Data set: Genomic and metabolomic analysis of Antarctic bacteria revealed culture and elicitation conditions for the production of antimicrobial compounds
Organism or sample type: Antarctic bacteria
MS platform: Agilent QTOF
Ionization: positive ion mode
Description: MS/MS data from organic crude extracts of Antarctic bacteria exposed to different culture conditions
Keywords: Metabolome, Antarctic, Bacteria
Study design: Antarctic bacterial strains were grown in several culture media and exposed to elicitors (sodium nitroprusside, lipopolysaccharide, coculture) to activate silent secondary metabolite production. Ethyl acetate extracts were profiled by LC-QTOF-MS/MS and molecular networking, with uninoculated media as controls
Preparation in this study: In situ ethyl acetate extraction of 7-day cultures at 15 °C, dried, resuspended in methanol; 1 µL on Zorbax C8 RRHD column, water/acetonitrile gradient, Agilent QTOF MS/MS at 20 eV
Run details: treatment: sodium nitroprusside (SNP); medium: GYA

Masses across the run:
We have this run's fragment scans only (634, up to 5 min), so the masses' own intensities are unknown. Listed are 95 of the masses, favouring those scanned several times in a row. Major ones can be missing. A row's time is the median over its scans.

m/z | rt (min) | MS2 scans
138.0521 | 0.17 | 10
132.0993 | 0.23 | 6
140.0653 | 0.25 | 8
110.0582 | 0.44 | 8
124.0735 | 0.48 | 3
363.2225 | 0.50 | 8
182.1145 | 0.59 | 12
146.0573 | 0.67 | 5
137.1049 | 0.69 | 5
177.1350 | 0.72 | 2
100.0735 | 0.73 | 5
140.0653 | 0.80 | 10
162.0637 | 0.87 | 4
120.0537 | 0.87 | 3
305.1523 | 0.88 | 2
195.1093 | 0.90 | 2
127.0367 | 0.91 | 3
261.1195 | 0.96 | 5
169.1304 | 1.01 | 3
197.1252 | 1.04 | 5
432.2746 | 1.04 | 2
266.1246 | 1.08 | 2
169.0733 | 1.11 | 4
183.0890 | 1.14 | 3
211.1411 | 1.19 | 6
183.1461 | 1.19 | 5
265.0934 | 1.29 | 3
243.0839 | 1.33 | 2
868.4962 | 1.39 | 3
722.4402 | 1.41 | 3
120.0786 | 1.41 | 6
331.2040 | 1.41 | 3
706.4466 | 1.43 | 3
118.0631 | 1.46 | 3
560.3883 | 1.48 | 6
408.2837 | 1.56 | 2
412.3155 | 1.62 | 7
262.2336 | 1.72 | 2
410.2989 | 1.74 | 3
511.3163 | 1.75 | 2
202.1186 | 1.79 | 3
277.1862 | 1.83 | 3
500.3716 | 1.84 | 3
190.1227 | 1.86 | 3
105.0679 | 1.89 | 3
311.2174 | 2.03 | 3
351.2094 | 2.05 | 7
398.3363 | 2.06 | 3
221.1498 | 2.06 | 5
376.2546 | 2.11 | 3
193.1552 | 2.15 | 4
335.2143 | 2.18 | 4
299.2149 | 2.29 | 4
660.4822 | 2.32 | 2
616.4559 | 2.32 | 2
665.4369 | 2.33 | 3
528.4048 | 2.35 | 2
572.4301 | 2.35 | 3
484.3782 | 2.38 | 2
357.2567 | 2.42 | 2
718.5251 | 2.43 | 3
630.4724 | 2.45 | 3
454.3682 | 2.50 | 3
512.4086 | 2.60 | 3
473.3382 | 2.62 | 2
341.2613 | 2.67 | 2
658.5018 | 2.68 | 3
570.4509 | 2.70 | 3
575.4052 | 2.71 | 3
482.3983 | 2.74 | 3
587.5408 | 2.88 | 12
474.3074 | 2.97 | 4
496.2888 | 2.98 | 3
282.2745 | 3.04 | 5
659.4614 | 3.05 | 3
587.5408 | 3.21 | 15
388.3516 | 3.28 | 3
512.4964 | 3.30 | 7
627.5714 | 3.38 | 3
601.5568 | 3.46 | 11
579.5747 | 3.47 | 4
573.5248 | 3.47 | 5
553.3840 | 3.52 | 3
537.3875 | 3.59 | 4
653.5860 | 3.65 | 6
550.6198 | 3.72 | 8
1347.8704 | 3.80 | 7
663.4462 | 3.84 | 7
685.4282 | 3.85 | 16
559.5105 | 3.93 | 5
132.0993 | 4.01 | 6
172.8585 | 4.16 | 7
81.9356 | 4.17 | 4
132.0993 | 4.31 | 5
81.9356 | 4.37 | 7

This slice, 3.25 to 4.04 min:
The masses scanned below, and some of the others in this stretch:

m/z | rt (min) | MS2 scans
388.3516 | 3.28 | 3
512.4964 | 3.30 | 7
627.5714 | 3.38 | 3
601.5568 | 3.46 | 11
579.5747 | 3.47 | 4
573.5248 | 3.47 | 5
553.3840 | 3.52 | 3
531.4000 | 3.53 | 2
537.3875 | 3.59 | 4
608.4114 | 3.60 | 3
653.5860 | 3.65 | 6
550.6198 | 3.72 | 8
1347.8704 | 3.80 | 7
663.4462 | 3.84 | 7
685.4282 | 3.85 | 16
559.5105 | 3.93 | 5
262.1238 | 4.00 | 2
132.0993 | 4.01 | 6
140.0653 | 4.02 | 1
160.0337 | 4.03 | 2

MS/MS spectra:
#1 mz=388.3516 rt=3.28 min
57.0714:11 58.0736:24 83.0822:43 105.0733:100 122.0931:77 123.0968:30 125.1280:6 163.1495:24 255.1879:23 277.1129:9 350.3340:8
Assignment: The ion is C26H46NO+. A better scan would help confirm this. Much of the strong signal is not assigned to this ion.

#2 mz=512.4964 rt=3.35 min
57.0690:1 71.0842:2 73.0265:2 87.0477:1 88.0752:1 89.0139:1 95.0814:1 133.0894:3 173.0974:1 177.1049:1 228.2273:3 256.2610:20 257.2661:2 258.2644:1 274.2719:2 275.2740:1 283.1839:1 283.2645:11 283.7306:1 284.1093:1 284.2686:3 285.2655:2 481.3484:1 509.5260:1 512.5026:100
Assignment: Best ion formula, uncertain: C32H66NO3+. A better scan would help confirm this.
Fragment ions: 512.5026 C32H66NO3+ precursor; 283.2645 C18H35O2+; 275.2740 C20H35+; 274.2719 C16H36NO2+; 256.2610 C16H34NO+; 88.0752 C4H10NO+; 73.0265 C3H5O2+; 71.0842 C5H11+; 57.0690 C4H9+

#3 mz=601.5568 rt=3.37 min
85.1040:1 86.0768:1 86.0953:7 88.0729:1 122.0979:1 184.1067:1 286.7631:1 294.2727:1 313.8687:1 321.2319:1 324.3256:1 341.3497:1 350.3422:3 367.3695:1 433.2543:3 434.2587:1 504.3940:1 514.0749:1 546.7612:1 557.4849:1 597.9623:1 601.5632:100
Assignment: Ion C37H74N2NaO2+, likely [M+Na]+ of C37H74N2O2; structure open. Likely class: Fatty Acyls. This ion alone may not settle the call.
Fragment ions: 601.5632 C37H74N2NaO2+ precursor; 367.3695 C23H47N2O+; 350.3422 C23H44NO+; 341.3497 C21H45N2O+; 324.3256 C21H42NO+; 294.2727 C17H37NNaO+; 86.0953 C5H12N+

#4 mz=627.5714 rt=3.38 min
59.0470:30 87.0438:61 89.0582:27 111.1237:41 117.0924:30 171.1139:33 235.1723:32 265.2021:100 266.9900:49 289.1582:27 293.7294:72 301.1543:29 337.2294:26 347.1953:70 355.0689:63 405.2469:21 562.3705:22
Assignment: By mass alone: 89.0582 C4H9O2+, 87.0438 C4H7O2+.

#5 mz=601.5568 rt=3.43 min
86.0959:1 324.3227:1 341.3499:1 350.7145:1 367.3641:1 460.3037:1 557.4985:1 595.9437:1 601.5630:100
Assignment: Ion C37H74N2NaO2+, likely [M+Na]+ of C37H74N2O2; structure open. Likely class: Fatty Acyls. This ion alone may not settle the call.
Fragment ions: 601.5630 C37H74N2NaO2+ precursor; 557.4985 C34H66N2NaO2+ (C3H8 lost); 367.3641 C23H47N2O+; 341.3499 C21H45N2O+; 324.3227 C21H42NO+; 86.0959 C5H12N+

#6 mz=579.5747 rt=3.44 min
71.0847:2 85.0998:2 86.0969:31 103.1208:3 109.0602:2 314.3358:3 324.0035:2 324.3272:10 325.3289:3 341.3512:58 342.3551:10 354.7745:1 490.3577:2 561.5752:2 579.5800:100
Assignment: Elutes with scan 3, and together they fit one molecule, C37H74N2O2, as [M+Na]+ there and [M+H]+ here. That would make the ion C37H75N2O2+.
Fragment ions: 579.5800 C37H75N2O2+ precursor; 341.3512 C21H45N2O+; 324.3272 C21H42NO+; 86.0969 C5H12N+
Chance of each structure for C37H74N2O2 [M+H]+: CCCCCCCCCCCCCCCC(=O)NCCCCCNC(=O)CCCCCCCCCCCCCCC (in silico) (0.19); something else (0.81)

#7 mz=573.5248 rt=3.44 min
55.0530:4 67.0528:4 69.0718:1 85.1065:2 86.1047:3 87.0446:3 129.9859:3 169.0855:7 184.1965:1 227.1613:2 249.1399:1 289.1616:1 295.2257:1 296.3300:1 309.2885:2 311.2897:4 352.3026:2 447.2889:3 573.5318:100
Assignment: By mass alone: 87.0446 C4H7O2+, 55.0530 C4H7+.

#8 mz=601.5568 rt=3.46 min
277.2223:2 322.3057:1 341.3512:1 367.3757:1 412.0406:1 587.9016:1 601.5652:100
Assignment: Ion C37H74N2NaO2+, likely [M+Na]+ of C37H74N2O2; structure open. Likely class: Fatty Acyls. This ion alone may not settle the call.
Fragment ions: 601.5652 C37H74N2NaO2+ precursor; 341.3512 C21H45N2O+; 322.3057 C19H41NNaO+; 277.2223 C15H30N2NaO+

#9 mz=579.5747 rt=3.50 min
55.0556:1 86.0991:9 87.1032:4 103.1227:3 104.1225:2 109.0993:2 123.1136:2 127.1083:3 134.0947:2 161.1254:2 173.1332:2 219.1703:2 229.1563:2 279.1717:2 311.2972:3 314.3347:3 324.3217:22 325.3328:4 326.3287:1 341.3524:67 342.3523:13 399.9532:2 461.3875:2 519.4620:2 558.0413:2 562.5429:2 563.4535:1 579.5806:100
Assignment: Appears at about the same time as scan 3, and the two masses fit one molecule, C37H74N2O2, as [M+Na]+ there and [M+H]+ here. So this ion is probably C37H75N2O2+.
Fragment ions: 579.5806 C37H75N2O2+ precursor; 341.3524 C21H45N2O+; 324.3217 C21H42NO+
Chance of each structure for C37H74N2O2 [M+H]+: CCCCCCCCCCCCCCCC(=O)NCCCCCNC(=O)CCCCCCCCCCCCCCC (in silico) (0.19); something else (0.81)

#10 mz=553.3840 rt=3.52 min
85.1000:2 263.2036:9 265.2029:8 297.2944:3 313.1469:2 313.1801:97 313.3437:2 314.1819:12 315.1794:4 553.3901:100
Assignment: Best ion formula, uncertain: C30H58NaO5S+.
Fragment ions: 553.3901 C30H58NaO5S+ precursor; 263.2036 C14H31O2S+
Chance of each structure for C30H58O5S [M+Na]+: Didodecyl 3,3'-sulphinylbispropionate, CCCCCCCCCCCCOC(=O)CC[S+]([O-])CCC(=O)OCCCCCCCCCCCC (0.37); something else (0.63)

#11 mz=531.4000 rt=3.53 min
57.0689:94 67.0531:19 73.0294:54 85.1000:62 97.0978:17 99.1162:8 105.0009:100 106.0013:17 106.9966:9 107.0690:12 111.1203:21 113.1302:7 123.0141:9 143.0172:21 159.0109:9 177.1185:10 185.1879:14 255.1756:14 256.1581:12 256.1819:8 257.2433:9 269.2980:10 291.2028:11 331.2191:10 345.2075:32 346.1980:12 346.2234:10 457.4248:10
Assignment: Best ion formula, uncertain: C33H55O5+. This ion alone may not settle the call.
Fragment ions: 345.2075 C21H29O4+ (C12H26O lost); 255.1756 C18H23O+; 185.1879 C12H25O+; 107.0690 C4H11O3+; 106.9966 C2H3O5+; 99.1162 C7H15+; 85.1000 C6H13+; 73.0294 C3H5O2+; 67.0531 C5H7+; 57.0689 C4H9+

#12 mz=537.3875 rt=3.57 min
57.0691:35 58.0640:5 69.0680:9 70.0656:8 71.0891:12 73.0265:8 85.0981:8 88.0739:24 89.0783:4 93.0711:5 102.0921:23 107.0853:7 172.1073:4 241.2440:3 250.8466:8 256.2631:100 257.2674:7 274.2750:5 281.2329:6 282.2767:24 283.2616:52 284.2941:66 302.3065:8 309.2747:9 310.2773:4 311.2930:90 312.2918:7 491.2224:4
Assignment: By mass alone: 107.0853 C8H11+, 88.0739 C4H10NO+, 70.0656 C4H8N+, 58.0640 C3H8N+, 57.0691 C4H9+. Ranked ion formulas (unconfirmed): C30H53N2O6+ 0.36.

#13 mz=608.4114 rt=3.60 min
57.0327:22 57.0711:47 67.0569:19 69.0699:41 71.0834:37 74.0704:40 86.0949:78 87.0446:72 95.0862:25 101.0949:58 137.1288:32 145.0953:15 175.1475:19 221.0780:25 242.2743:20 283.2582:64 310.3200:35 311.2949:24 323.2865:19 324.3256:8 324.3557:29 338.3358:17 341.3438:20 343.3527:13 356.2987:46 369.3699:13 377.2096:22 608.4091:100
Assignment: By mass alone: 145.0953 C6H13N2O2+, 95.0862 C7H11+, 87.0446 C4H7O2+, 86.0949 C5H12N+, 74.0704 C2H8N3+, 69.0699 C5H9+, 57.0711 C4H9+, 57.0327 C3H5O+.

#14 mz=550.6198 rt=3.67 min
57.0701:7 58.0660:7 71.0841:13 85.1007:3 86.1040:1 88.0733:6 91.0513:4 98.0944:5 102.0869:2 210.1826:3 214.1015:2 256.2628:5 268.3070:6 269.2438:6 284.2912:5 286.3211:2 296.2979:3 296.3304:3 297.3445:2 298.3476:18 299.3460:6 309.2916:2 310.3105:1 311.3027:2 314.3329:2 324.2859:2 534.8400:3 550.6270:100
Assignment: By mass alone: 85.1007 C6H13+, 71.0841 C5H11+, 58.0660 C3H8N+, 57.0701 C4H9+.

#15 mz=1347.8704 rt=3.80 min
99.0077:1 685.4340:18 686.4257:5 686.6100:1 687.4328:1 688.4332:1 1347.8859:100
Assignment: The ion is C84H126NaO8P2+. This ion alone may not settle the call.

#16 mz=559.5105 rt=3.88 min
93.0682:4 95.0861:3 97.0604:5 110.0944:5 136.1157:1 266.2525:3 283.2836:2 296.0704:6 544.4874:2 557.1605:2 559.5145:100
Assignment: Best ion formula, uncertain: C34H68N2NaO2+. This ion alone may not settle the call.

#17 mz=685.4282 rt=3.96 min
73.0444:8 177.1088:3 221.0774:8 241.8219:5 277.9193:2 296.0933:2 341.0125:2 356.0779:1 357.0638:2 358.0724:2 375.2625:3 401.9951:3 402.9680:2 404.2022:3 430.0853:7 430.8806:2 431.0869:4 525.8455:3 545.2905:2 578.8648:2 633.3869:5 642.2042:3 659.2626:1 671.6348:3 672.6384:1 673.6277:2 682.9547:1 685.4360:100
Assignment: Best ion formula, uncertain: C42H63NaO4P+. This ion alone may not settle the call.

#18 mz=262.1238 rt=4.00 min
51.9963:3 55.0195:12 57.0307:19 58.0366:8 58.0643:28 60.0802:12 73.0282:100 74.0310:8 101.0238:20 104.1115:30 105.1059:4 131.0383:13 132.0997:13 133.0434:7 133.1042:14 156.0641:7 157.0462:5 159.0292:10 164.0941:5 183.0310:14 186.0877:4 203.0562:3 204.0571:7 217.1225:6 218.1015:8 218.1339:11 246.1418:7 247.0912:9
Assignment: Precursor loses CO2 to 218.1339. By mass alone: 73.0282 C3H5O2+, 60.0802 C3H10N+, 58.0643 C3H8N+.

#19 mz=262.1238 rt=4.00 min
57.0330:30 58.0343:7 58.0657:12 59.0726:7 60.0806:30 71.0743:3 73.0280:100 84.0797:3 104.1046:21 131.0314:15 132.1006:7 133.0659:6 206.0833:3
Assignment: By mass alone: 73.0280 C3H5O2+, 60.0806 C3H10N+, 58.0657 C3H8N+, 57.0330 C3H5O+.

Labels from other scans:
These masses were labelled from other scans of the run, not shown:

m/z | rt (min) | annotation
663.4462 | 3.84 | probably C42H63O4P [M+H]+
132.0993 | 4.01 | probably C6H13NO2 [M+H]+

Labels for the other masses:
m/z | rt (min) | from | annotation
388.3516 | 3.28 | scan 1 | probably C26H46NO+ (the spectrum may be mixed)
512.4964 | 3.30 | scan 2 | tentatively C32H66NO3+
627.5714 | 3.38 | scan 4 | unlabelled
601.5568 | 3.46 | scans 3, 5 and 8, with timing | probably [M+Na]+ of the molecule that gives 579.5747 (C37H74N2O2)
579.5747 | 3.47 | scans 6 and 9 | probably C37H74N2O2 [M+H]+
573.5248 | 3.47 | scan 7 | unlabelled
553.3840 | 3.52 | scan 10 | tentatively C30H58NaO5S+
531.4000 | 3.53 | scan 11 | tentatively C33H55O5+
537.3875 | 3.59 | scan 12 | unlabelled
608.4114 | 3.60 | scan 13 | unlabelled
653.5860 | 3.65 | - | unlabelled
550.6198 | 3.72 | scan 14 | unlabelled
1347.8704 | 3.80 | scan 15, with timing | probably [2M+Na]+ of the molecule that gives 663.4462 (C42H63O4P)
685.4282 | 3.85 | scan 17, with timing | probably [M+Na]+ of the molecule that gives 663.4462 (C42H63O4P)
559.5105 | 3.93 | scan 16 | tentatively C34H68N2NaO2+
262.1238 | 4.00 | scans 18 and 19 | unlabelled
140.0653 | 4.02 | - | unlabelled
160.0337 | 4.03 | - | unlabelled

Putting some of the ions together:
- At 3.47 min, 2 masses probably come from one molecule, C37H74N2O2: 579.5747 [M+H]+ and 601.5568 [M+Na]+.
- At 3.84 min, 3 masses probably come from one molecule, C42H63O4P: 663.4462 [M+H]+, 685.4282 [M+Na]+ and 1347.8704 [2M+Na]+.